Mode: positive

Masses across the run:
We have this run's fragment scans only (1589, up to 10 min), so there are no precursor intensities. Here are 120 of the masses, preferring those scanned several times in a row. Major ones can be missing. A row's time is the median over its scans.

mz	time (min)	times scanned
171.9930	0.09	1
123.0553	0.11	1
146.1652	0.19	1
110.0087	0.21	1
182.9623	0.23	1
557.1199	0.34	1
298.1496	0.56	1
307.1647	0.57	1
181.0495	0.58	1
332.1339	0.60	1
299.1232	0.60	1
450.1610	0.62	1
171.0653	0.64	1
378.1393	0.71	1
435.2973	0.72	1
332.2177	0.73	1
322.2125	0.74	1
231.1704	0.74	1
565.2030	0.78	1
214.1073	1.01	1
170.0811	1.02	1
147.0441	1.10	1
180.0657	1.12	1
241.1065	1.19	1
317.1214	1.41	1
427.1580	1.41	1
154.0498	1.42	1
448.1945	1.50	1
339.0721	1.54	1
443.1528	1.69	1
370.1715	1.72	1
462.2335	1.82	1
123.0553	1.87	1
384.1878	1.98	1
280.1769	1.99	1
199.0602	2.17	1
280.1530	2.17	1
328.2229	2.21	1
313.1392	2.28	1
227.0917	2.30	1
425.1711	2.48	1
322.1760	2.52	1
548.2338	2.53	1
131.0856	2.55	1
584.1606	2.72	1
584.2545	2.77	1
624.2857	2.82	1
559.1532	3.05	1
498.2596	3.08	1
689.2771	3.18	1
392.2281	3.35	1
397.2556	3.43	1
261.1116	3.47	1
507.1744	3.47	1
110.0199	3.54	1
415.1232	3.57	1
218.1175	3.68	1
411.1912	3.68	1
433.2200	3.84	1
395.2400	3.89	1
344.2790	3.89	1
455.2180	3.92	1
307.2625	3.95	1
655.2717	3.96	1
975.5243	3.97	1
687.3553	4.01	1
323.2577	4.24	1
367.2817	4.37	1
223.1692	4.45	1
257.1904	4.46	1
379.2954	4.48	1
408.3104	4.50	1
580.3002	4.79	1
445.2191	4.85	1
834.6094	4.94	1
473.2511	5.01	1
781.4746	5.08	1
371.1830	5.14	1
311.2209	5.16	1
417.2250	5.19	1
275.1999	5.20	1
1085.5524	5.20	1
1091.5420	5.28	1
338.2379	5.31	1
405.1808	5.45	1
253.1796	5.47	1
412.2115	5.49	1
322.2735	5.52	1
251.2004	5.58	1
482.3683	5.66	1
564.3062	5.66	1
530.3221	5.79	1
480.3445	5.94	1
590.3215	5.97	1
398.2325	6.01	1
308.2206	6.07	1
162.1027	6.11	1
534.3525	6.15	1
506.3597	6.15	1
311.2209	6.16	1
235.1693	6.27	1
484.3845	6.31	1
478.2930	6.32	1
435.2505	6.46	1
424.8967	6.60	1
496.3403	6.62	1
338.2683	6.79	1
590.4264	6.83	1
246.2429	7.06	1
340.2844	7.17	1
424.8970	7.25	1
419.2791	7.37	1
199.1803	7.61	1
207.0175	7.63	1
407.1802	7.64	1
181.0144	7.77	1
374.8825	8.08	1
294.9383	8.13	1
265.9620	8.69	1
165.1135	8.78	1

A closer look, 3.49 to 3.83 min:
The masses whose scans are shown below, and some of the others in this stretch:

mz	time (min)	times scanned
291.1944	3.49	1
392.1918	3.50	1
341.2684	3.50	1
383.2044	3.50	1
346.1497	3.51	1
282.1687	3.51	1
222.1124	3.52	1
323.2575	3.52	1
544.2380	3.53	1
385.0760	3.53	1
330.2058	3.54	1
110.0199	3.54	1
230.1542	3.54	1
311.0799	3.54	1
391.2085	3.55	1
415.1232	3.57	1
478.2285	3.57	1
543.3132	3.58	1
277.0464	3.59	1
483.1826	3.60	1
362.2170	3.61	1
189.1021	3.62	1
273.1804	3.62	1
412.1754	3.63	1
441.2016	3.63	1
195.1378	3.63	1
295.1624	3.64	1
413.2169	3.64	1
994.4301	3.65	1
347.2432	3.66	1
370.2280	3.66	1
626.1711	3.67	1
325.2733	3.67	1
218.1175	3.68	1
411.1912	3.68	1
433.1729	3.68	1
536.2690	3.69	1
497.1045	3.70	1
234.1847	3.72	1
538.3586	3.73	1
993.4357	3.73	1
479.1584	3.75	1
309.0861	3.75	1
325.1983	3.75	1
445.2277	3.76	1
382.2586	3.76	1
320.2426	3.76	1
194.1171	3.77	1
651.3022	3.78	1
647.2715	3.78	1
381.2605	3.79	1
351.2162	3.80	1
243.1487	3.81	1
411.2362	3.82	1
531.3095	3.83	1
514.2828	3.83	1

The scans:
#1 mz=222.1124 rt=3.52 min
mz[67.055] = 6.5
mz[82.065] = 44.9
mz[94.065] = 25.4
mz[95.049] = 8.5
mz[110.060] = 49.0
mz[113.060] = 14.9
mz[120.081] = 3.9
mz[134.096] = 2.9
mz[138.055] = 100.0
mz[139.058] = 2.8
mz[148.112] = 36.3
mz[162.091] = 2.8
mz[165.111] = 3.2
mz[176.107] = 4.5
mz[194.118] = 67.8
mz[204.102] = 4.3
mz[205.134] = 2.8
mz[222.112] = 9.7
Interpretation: Likely formula C12H15NO3 ([M+H]+, ion C12H16NO3+). (p = 0.80).
Peak assignments:
- 67.055 C5H7+
- 82.065 C5H8N+
- 94.065 C6H8N+
- 95.049 C6H7O+
- 110.060 C6H8NO+
- 113.060 C6H9O2+
- 138.055 C7H8NO2+
- 148.112 C10H14N+
- 176.107 C11H14NO+
- 194.118 C11H16NO2+
- 204.102 C12H14NO2+
- 222.112 precursor

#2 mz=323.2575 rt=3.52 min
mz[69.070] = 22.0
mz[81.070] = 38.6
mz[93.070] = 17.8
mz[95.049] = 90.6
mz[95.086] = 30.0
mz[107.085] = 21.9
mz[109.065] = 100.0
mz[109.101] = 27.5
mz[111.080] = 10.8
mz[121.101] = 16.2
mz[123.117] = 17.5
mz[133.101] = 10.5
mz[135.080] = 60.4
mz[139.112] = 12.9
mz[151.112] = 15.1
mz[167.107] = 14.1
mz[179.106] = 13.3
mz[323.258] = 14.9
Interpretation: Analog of FA 18:3;O; mass difference +28.0313, +C2H4. Formula C20H34O3, [M+H]+. The scaffold is a hypothesis.
Peak assignments:
- 69.070 C5H9+
- 81.070 C6H9+
- 93.070 C7H9+
- 95.049 C6H7O+
- 95.086 C7H11+
- 107.085 C8H11+
- 109.065 C7H9O+
- 109.101 C8H13+
- 111.080 C7H11O+
- 121.101 C9H13+
- 123.117 C9H15+
- 133.101 C10H13+
- 135.080 C9H11O+
- 139.112 C9H15O+
- 151.112 C10H15O+
- 323.258 precursor

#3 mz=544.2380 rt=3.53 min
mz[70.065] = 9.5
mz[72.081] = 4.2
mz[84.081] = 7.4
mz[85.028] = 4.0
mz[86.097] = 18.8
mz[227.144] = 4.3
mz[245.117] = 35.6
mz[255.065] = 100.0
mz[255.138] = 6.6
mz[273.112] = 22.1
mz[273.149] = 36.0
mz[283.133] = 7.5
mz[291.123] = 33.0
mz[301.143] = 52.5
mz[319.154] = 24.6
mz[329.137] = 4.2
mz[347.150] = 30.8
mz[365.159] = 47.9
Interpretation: Tentative composition C25H38NO12+. (p = 0.69).
Peak assignments:
- 227.144 C16H19O+
- 245.117 C15H17O3+
- 255.065 C15H11O4+
- 255.138 C17H19O2+
- 273.112 C16H17O4+
- 273.149 C17H21O3+
- 283.133 C18H19O3+
- 291.123 C16H19O5+
- 301.143 C18H21O4+
- 319.154 C18H23O5+
- 347.150 C19H23O6+
- 365.159 C19H25O7+

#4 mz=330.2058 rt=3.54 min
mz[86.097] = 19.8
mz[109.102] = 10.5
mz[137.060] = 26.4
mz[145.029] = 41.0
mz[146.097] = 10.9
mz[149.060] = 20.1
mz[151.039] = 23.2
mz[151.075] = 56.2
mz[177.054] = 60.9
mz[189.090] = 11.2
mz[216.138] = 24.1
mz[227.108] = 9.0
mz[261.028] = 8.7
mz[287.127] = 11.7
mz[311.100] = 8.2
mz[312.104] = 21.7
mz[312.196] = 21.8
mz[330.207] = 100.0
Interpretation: Tentative composition C20H28NO3+. (p = 0.85).
Peak assignments:
- 86.097 C5H12N+
- 109.102 C8H13+
- 137.060 C8H9O2+
- 145.029 C9H5O2+
- 146.097 C10H12N+
- 149.060 C9H9O2+
- 151.039 C8H7O3+
- 151.075 C9H11O2+
- 177.054 C10H9O3+
- 216.138 C14H18NO+
- 227.108 C15H15O2+
- 312.196 C20H26NO2+
- 330.207 precursor
Candidates for C20H27NO3 [M+H]+, with the chance of each:
- 0.18 COc1cc(C=CC(=O)NCC=C(C)CCC=C(C)C)ccc1O
- 0.82 not listed

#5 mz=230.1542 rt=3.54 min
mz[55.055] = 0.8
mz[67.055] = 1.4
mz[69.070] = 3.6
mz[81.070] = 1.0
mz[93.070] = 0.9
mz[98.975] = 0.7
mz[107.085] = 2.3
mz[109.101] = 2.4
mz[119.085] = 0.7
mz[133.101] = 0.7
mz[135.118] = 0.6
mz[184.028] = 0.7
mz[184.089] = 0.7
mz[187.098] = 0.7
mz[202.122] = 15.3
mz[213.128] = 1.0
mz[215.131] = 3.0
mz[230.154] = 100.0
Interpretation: The ion is C15H20NO+. (p = 0.99). Likely class: Indoles and derivatives.
Peak assignments:
- 55.055 C4H7+
- 67.055 C5H7+
- 69.070 C5H9+
- 81.070 C6H9+
- 93.070 C7H9+
- 107.085 C8H11+
- 109.101 C8H13+
- 119.085 C9H11+
- 133.101 C10H13+
- 135.118 C10H15+
- 202.122 C13H16NO+
- 213.128 C15H17O+
- 215.131 C14H17NO+•
- 230.154 precursor

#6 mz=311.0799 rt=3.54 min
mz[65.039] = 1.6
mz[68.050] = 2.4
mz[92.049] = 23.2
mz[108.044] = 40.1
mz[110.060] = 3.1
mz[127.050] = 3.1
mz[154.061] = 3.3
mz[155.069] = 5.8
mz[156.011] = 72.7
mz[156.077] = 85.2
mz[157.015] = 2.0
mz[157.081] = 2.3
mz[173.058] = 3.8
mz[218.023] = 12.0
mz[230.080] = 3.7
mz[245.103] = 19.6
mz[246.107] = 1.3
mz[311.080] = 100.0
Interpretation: C12H14N4O4S, seen as [M+H]+. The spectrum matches Sulfadimethoxine, COc1cc(NS(=O)(=O)c2ccc(N)cc2)nc(OC)n1 (MSI level 2). The isomer Sulfadoxine (COc1ncnc(NS(=O)(=O)c2ccc(N)cc2)c1OC) fits about as well.
Peak assignments:
- 65.039 C5H5+
- 92.049 C6H6N+
- 108.044 C6H6NO+
- 110.060 C6H8NO+
- 127.050 C5H7N2O2+
- 154.061 C6H8N3O2+
- 156.011 C6H6NO2S+
- 156.077 C6H10N3O2+
- 218.023 C6H8N3O4S+
- 245.103 C12H13N4O2+
- 311.080 precursor

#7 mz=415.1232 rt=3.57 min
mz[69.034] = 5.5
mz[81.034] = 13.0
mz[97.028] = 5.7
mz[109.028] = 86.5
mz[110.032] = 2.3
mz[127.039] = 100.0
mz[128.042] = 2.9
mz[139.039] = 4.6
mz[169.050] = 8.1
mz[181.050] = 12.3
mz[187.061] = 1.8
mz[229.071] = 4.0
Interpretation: Tentative composition C18H23O11+. (p = 0.80).
Peak assignments:
- 69.034 C4H5O+
- 81.034 C5H5O+
- 97.028 C5H5O2+
- 109.028 C6H5O2+
- 127.039 C6H7O3+
- 139.039 C7H7O3+
- 169.050 C8H9O4+
- 181.050 C9H9O4+

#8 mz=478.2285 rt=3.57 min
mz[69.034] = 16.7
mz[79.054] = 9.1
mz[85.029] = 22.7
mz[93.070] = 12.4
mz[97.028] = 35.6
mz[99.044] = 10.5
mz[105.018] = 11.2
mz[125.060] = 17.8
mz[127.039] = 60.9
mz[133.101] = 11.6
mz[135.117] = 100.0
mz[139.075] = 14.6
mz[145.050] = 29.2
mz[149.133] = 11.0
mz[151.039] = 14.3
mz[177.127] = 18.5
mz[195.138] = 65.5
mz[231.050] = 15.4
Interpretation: Likely formula C21H32O11 ([M+NH4]+, ion C21H36NO11+). (p = 0.98).
Peak assignments:
- 69.034 C4H5O+
- 79.054 C6H7+
- 85.029 C4H5O2+
- 93.070 C7H9+
- 97.028 C5H5O2+
- 99.044 C5H7O2+
- 105.018 C3H5O4+
- 125.060 C7H9O2+
- 127.039 C6H7O3+
- 133.101 C10H13+
- 135.117 C10H15+
- 139.075 C8H11O2+
- 145.050 C6H9O4+
- 149.133 C11H17+
- 151.039 C8H7O3+
- 177.127 C12H17O+
- 195.138 C12H19O2+
- 231.050 C9H11O7+
Candidates for C21H32O11 [M+NH4]+, with the chance of each:
- 0.12 CCC=CCC1C(CC(=O)O)CCC1OC1OC(COC(=O)CC(=O)O)C(O)C(O)C1O (in silico)
- 0.88 not listed

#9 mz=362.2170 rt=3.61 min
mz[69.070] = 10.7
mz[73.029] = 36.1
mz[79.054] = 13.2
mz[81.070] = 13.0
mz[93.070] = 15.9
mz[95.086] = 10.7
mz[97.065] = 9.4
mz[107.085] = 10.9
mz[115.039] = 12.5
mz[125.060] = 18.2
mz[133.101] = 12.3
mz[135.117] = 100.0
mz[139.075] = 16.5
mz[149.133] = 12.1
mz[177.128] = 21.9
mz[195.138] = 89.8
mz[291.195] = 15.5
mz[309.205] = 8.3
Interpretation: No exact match. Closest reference: 2-[2-[(Z)-pent-2-enyl]-3-[3,4,5-trihydroxy-6-(hydroxymethyl)oxan-2-yl]oxycyclopentyl]acetic acid, CCC=CCC1C(CC(=O)O)CCC1OC1OC(CO)C(O)C(O)C1O ([M+NH4]+ 392.2279), shifted by -30.0106 (-CH2O). Formula C17H28O7, [M+NH4]+. Treat the relationship as a lead only.
Peak assignments:
- 69.070 C5H9+
- 79.054 C6H7+
- 81.070 C6H9+
- 93.070 C7H9+
- 95.086 C7H11+
- 97.065 C6H9O+
- 107.085 C8H11+
- 115.039 C5H7O3+
- 125.060 C7H9O2+
- 133.101 C10H13+
- 135.117 C10H15+
- 139.075 C8H11O2+
- 149.133 C11H17+
- 177.128 C12H17O+
- 195.138 C12H19O2+

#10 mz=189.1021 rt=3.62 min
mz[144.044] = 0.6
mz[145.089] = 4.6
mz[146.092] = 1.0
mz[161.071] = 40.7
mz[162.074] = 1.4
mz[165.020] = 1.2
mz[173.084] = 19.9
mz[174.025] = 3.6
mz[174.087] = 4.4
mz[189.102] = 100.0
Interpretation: Likely formula C11H12N2O ([M+H]+, ion C11H13N2O+). (p = 0.93).
Peak assignments:
- 145.089 C10H11N+•
- 161.071 C9H9N2O+
- 173.084 C11H11NO+•
- 189.102 precursor

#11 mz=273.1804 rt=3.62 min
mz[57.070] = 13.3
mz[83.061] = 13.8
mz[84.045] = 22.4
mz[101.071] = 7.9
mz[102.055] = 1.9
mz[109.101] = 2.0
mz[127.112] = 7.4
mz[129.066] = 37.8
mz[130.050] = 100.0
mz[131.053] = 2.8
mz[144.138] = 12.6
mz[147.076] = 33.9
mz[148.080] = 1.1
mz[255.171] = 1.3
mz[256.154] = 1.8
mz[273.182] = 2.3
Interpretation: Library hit: CCCCCCCC(=O)NC(CCC(N)=O)C(=O)O; C13H24N2O4; [M+H]+. Isomers are not excluded.
Peak assignments:
- 57.070 C4H9+
- 83.061 C4H7N2+
- 84.045 C4H6NO+
- 101.071 C4H9N2O+
- 102.055 C4H8NO2+
- 109.101 C8H13+
- 127.112 C8H15O+
- 129.066 C5H9N2O2+
- 130.050 C5H8NO3+
- 144.138 C8H18NO+
- 147.076 C5H11N2O3+
- 255.171 C13H23N2O3+
- 256.154 C13H22NO4+
- 273.182 precursor

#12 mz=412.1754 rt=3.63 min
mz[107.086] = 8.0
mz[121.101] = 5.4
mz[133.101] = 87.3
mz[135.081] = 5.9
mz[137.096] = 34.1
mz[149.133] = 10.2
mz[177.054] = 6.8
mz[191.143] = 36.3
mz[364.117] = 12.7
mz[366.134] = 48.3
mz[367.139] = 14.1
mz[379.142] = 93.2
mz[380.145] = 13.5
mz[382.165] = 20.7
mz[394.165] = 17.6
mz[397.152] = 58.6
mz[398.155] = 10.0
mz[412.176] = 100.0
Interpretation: Likely formula C23H25NO6 ([M+H]+, ion C23H26NO6+). (p = 0.88).
Peak assignments:
- 107.086 C8H11+
- 121.101 C9H13+
- 133.101 C10H13+
- 135.081 C9H11O+
- 137.096 C9H13O+
- 149.133 C11H17+
- 177.054 C10H9O3+
- 191.143 C13H19O+
- 364.117 C21H18NO5+
- 366.134 C21H20NO5+
- 379.142 C22H21NO5+•
- 382.165 C22H24NO5+
- 394.165 C23H24NO5+
- 397.152 C22H23NO6+•
- 412.176 precursor

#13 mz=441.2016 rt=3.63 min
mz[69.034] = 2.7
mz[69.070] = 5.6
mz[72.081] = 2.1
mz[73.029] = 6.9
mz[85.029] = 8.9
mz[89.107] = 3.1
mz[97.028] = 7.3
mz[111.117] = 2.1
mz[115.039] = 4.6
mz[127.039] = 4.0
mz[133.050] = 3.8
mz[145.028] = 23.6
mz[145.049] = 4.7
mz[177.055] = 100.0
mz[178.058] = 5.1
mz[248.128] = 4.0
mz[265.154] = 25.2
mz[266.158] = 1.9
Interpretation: Formula C24H28N2O6, ion [M+H]+. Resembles Diferuloyl putrescine (COc1cc(C=CC(=O)NCCCCNC(=O)C=Cc2ccc(O)c(OC)c2)ccc1O) but not peak for peak; possibly an isomer.
Peak assignments:
- 145.028 C9H5O2+
- 177.055 C10H9O3+
- 248.128 C14H18NO3+
- 265.154 C14H21N2O3+

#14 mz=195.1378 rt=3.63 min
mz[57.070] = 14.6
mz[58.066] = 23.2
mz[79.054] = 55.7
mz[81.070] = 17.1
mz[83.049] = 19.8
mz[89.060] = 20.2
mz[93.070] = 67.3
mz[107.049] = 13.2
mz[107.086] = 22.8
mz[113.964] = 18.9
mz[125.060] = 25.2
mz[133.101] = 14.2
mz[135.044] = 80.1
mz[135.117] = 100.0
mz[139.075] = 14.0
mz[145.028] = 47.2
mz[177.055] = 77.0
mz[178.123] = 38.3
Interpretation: The ion is C12H19O2+. (p = 1.00).
Peak assignments:
- 57.070 C4H9+
- 79.054 C6H7+
- 81.070 C6H9+
- 83.049 C5H7O+
- 93.070 C7H9+
- 107.049 C7H7O+
- 107.086 C8H11+
- 125.060 C7H9O2+
- 133.101 C10H13+
- 135.117 C10H15+
- 139.075 C8H11O2+

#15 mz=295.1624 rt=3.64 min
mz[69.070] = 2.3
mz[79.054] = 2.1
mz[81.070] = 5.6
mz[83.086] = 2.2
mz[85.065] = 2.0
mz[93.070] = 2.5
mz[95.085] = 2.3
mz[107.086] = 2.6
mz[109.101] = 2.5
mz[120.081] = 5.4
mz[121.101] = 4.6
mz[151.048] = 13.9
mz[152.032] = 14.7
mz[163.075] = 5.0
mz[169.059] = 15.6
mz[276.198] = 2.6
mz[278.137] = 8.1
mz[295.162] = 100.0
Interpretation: Comes out with scan 11, and together they fit one molecule, C13H24N2O4, as [M+H]+ there and [M+Na]+ here. The ion is then C13H24N2NaO4+.
Peak assignments:
- 69.070 C5H9+
- 79.054 C6H7+
- 81.070 C6H9+
- 83.086 C6H11+
- 85.065 C5H9O+
- 93.070 C7H9+
- 95.085 C7H11+
- 107.086 C8H11+
- 109.101 C8H13+
- 120.081 C8H10N+
- 121.101 C9H13+
- 151.048 C5H8N2NaO2+
- 152.032 C5H7NNaO3+
- 163.075 C10H11O2+
- 169.059 C5H10N2NaO3+
- 278.137 C13H21NNaO4+
- 295.162 precursor

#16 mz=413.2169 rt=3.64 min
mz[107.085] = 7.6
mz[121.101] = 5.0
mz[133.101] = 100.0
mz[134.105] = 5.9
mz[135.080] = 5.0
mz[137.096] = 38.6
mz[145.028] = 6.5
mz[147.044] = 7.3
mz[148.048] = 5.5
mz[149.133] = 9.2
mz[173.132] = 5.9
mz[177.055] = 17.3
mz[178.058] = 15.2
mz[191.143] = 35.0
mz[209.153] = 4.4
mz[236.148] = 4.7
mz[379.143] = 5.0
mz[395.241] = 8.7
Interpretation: Likely formula C21H32O8 ([M+H]+, ion C21H33O8+). (p = 0.94).
Peak assignments:
- 107.085 C8H11+
- 121.101 C9H13+
- 133.101 C10H13+
- 135.080 C9H11O+
- 137.096 C9H13O+
- 145.028 C9H5O2+
- 147.044 C9H7O2+
- 149.133 C11H17+
- 173.132 C13H17+
- 177.055 C10H9O3+
- 191.143 C13H19O+
- 209.153 C13H21O2+
Candidates for C21H32O8 [M+H]+, with the chance of each:
- 0.21 CC(=O)OCC1OC(OC(C)C=CC2C(C)=CC(=O)CC2(C)C)C(O)C(O)C1O
- 0.79 not listed

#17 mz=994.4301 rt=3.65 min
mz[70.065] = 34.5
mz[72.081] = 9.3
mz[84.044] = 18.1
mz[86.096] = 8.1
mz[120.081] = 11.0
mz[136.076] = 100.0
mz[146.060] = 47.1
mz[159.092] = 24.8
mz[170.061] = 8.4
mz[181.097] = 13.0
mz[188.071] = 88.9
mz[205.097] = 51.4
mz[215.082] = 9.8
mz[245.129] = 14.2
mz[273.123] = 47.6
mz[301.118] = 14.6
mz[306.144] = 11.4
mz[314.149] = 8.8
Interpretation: Small ions: 159.092 C10H11N2+, 136.076 C8H10NO+, 120.081 C8H10N+, 86.096 C5H12N+, 84.044 C4H6NO+, 72.081 C4H10N+, 70.065 C4H8N+. Often a marker: 159.092 (tryptophan immonium), 136.076 (tyrosine immonium), 84.044 (glutamate or glutamine fragment); isomers are possible. No confident formula. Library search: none.

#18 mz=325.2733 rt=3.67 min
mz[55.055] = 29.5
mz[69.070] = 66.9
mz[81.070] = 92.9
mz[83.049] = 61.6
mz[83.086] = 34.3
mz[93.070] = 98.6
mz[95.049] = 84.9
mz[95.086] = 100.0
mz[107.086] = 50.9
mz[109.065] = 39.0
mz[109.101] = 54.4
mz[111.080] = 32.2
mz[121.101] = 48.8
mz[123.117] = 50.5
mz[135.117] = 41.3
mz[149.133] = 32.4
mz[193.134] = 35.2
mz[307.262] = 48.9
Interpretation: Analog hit: FA 18:1;O2 | [M+H-H2O]+ | delta +28.0313 | +C2H4. That gives C20H37O3+. Probably C2H4 more (chain two carbons longer, or two methyls); the site is not known. The scaffold is a hypothesis.
Peak assignments:
- 55.055 C4H7+
- 69.070 C5H9+
- 81.070 C6H9+
- 83.049 C5H7O+
- 83.086 C6H11+
- 93.070 C7H9+
- 95.086 C7H11+
- 107.086 C8H11+
- 109.101 C8H13+
- 111.080 C7H11O+
- 121.101 C9H13+
- 123.117 C9H15+
- 135.117 C10H15+
- 149.133 C11H17+
- 307.262 C20H35O2+

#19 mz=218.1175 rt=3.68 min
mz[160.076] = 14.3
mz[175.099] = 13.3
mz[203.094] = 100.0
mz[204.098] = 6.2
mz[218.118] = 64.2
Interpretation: Likely formula C13H15NO2 ([M+H]+, ion C13H16NO2+). (p = 0.88).
Peak assignments:
- 160.076 C10H10NO+
- 175.099 C11H13NO+•
- 203.094 C12H13NO2+•
- 218.118 precursor

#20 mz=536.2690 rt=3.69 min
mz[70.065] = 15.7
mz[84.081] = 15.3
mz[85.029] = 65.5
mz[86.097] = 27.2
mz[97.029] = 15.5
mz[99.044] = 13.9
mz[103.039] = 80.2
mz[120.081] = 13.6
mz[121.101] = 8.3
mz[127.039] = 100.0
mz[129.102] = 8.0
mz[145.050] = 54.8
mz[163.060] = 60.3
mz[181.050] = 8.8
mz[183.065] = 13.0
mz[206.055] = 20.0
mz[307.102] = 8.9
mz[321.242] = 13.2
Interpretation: The ion is C24H42NO12+. (p = 1.00).
Peak assignments:
- 85.029 C4H5O2+
- 97.029 C5H5O2+
- 99.044 C5H7O2+
- 103.039 C4H7O3+
- 121.101 C9H13+
- 127.039 C6H7O3+
- 145.050 C6H9O4+
- 163.060 C6H11O5+
- 181.050 C9H9O4+
- 183.065 C9H11O4+
- 307.102 C12H19O9+
- 321.242 C20H33O3+

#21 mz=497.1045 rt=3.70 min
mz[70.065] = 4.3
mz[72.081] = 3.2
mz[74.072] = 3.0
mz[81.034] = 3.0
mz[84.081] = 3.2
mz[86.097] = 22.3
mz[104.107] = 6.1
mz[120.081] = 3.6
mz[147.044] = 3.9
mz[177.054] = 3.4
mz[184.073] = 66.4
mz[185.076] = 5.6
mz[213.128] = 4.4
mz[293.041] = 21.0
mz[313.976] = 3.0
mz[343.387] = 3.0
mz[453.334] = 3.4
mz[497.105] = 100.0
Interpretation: Small ions: 120.081 C8H10N+, 104.107 C5H14NO+, 86.097 C5H12N+, 70.065 C4H8N+. No confident formula. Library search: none.

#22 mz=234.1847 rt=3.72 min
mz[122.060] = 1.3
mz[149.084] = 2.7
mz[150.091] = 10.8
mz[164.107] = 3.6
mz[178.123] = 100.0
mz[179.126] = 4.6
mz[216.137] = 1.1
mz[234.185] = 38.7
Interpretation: Likely formula C15H23NO ([M+H]+, ion C15H24NO+). (p = 0.83).
Peak assignments:
- 150.091 C9H12NO+
- 178.123 C11H16NO+
- 234.185 precursor

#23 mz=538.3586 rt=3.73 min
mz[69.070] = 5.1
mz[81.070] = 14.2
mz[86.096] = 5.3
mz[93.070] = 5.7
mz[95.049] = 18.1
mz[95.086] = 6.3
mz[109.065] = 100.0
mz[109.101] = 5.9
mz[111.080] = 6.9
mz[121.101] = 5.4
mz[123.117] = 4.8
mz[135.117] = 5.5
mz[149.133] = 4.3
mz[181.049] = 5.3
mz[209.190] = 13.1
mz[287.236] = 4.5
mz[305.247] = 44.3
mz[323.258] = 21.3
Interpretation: Small ions: 135.117 C10H15+, 121.101 C9H13+, 109.101 C8H13+, 95.086 C7H11+, 93.070 C7H9+, 86.096 C5H12N+, 81.070 C6H9+, 69.070 C5H9+. No confident formula. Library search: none.

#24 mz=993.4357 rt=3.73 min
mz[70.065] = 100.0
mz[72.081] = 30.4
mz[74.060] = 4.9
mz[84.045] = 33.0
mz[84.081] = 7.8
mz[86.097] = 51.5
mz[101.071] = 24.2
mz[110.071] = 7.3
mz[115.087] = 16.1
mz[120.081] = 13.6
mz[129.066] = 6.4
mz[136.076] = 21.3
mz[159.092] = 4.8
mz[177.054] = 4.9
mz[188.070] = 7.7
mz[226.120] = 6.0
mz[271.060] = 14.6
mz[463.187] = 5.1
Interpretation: Small ions: 136.076 C8H10NO+, 120.081 C8H10N+, 115.087 C5H11N2O+, 110.071 C5H8N3+, 101.071 C4H9N2O+, 86.097 C5H12N+, 84.081 C5H10N+, 84.045 C4H6NO+, 72.081 C4H10N+, 70.065 C4H8N+. Often a marker: 136.076 (tyrosine immonium), 86.097 (leucine or isoleucine immonium), 84.045 (glutamate or glutamine fragment); isomers are possible. No confident formula. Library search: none.

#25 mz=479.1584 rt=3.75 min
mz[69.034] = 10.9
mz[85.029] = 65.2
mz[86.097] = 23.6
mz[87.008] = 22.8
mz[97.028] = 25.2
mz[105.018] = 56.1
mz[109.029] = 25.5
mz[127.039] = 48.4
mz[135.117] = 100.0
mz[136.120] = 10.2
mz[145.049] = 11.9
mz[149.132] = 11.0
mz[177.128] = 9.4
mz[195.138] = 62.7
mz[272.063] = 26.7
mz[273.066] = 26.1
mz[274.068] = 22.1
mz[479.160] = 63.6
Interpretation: Small ions: 149.132 C11H17+, 135.117 C10H15+, 127.039 C6H7O3+, 109.029 C6H5O2+, 105.018 C3H5O4+, 87.008 C3H3O3+, 86.097 C5H12N+, 85.029 C4H5O2+, 69.034 C4H5O+. No confident formula. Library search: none.

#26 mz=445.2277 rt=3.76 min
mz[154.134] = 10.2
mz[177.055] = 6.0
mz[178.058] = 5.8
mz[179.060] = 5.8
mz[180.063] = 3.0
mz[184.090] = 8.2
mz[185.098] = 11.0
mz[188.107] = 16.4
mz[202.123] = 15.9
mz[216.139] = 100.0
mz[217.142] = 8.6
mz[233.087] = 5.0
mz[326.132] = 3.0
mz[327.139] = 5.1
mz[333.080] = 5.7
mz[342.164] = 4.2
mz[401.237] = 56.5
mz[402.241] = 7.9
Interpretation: Losses from the precursor: CO2 to 401.237. Small ions: 154.134 C8H16N3+. No confident formula. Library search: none.

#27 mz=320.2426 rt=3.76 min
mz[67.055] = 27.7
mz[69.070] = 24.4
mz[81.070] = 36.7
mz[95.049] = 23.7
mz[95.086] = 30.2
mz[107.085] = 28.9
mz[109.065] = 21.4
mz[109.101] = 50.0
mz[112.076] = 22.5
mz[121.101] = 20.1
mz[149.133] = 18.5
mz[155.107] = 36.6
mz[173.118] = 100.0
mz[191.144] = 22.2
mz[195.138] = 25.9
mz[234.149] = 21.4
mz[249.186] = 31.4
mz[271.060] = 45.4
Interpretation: The ion is C16H34NO5+. (p = 0.98).
Peak assignments:
- 67.055 C5H7+
- 69.070 C5H9+
- 81.070 C6H9+
- 95.049 C6H7O+
- 95.086 C7H11+
- 107.085 C8H11+
- 109.065 C7H9O+
- 109.101 C8H13+
- 121.101 C9H13+
- 149.133 C11H17+
- 155.107 C9H15O2+
- 173.118 C9H17O3+
- 191.144 C13H19O+
- 249.186 C16H25O2+

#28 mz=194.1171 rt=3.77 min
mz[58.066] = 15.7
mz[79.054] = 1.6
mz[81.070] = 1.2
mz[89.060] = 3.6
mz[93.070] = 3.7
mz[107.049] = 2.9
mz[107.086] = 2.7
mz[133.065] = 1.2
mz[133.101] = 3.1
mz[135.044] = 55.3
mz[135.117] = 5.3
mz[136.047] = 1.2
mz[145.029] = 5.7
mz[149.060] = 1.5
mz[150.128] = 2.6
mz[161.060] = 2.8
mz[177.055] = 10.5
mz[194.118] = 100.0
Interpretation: The ion is C11H16NO2+. (p = 1.00).
Peak assignments:
- 58.066 C3H8N+
- 93.070 C7H9+
- 107.049 C7H7O+
- 107.086 C8H11+
- 133.101 C10H13+
- 135.044 C8H7O2+
- 135.117 C10H15+
- 150.128 C10H16N+
- 194.118 precursor
Candidates for C11H16NO2 [M]+, with the chance of each:
- 0.15 (4-carboxyphenyl)methyl-trimethylazanium, C[N+](C)(C)Cc1ccc(C(=O)O)cc1
- 0.85 not listed

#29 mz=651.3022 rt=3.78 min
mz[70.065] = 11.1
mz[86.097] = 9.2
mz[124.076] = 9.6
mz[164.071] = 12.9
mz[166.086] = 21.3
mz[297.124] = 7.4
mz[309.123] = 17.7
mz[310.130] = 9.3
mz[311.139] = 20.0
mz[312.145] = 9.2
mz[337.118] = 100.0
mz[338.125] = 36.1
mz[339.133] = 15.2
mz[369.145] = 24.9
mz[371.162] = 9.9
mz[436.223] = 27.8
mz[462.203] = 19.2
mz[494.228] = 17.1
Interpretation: Small ions: 86.097 C5H12N+, 70.065 C4H8N+. No confident formula. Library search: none.

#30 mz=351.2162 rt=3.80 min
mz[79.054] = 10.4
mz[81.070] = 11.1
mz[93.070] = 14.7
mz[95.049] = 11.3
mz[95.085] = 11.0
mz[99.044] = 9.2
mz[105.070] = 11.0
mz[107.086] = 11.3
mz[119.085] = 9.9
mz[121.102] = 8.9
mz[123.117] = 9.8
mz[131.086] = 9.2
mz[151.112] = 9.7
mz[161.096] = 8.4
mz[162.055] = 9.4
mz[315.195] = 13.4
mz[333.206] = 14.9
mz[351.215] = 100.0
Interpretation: Likely formula C20H30O5 ([M+H]+, ion C20H31O5+). (p = 0.85).
Peak assignments:
- 79.054 C6H7+
- 81.070 C6H9+
- 93.070 C7H9+
- 95.049 C6H7O+
- 95.085 C7H11+
- 99.044 C5H7O2+
- 105.070 C8H9+
- 107.086 C8H11+
- 119.085 C9H11+
- 121.102 C9H13+
- 123.117 C9H15+
- 131.086 C10H11+
- 151.112 C10H15O+
- 161.096 C11H13O+
- 315.195 C20H27O3+
- 333.206 C20H29O4+
- 351.215 precursor

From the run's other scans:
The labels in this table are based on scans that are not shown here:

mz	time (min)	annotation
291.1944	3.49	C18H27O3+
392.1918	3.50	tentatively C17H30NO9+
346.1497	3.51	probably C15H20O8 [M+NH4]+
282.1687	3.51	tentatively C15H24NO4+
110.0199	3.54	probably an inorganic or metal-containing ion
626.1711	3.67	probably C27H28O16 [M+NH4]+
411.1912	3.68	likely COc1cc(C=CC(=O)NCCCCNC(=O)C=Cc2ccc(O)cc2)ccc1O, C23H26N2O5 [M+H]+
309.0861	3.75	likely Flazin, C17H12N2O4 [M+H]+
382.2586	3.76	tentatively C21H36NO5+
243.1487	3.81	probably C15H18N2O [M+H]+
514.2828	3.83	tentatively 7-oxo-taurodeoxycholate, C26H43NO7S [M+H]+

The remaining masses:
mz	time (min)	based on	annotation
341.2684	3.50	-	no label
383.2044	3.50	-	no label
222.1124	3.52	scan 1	probably C12H15NO3 [M+H]+
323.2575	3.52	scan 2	probably C20H34O3 [M+H]+
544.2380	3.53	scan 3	tentatively C25H38NO12+
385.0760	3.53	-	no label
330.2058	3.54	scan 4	tentatively C20H28NO3+
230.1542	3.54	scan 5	C15H20NO+
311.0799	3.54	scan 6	putatively Sulfadimethoxine or an isomer, C12H14N4O4S [M+H]+, often an added standard
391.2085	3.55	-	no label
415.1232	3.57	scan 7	tentatively C18H23O11+
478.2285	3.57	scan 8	probably C21H32O11 [M+NH4]+
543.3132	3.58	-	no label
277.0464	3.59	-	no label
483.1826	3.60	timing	probably [M+Na]+ of the molecule that gives 478.2285 (C21H32O11)
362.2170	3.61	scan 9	probably C17H28O7 [M+NH4]+
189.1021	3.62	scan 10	probably C11H12N2O [M+H]+
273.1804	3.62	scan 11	putatively CCCCCCCC(=O)NC(CCC(N)=O)C(=O)O, C13H24N2O4 [M+H]+
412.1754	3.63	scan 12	probably C23H25NO6 [M+H]+
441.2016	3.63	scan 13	tentatively Diferuloyl putrescine or an isomer, C24H28N2O6 [M+H]+
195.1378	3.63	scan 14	C12H19O2+
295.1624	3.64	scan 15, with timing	probably [M+Na]+ of the molecule that gives 273.1804 (putatively CCCCCCCC(=O)NC(CCC(N)=O)C(=O)O)
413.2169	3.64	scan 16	probably C21H32O8 [M+H]+
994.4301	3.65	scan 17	no label
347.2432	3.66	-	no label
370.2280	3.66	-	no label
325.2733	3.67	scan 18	C20H37O3+
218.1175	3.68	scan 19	probably C13H15NO2 [M+H]+
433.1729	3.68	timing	probably [M+Na]+ of the molecule that gives 411.1912 (C23H26N2O5)
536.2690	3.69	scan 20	C24H42NO12+
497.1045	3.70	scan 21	no label
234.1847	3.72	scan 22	probably C15H23NO [M+H]+
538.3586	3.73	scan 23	no label
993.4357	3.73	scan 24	no label
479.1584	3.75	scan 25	no label
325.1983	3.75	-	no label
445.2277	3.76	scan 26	no label
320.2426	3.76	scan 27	C16H34NO5+
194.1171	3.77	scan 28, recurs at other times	C11H16NO2+ (perhaps background, or a peak's tail)
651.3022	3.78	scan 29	no label
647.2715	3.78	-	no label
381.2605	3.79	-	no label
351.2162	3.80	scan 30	probably C20H30O5 [M+H]+
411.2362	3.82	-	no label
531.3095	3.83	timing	probably [M+NH4]+ of the molecule that gives 514.2828 (tentatively 7-oxo-taurodeoxycholate)

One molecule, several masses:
- At 3.57 min, 2 masses probably come from one molecule, C21H32O11: 478.2285 [M+NH4]+ and 483.1826 [M+Na]+.
- At 3.62 min, 2 masses probably come from one molecule, putatively CCCCCCCC(=O)NC(CCC(N)=O)C(=O)O (C13H24N2O4): 273.1804 [M+H]+ and 295.1624 [M+Na]+.
- At 3.68 min, 2 masses probably come from one molecule, likely COc1cc(C=CC(=O)NCCCCNC(=O)C=Cc2ccc(O)cc2)ccc1O (C23H26N2O5): 411.1912 [M+H]+ and 433.1729 [M+Na]+.
- At 3.83 min, 2 masses probably come from one molecule, tentatively 7-oxo-taurodeoxycholate (C26H43NO7S): 514.2828 [M+H]+ and 531.3095 [M+NH4]+.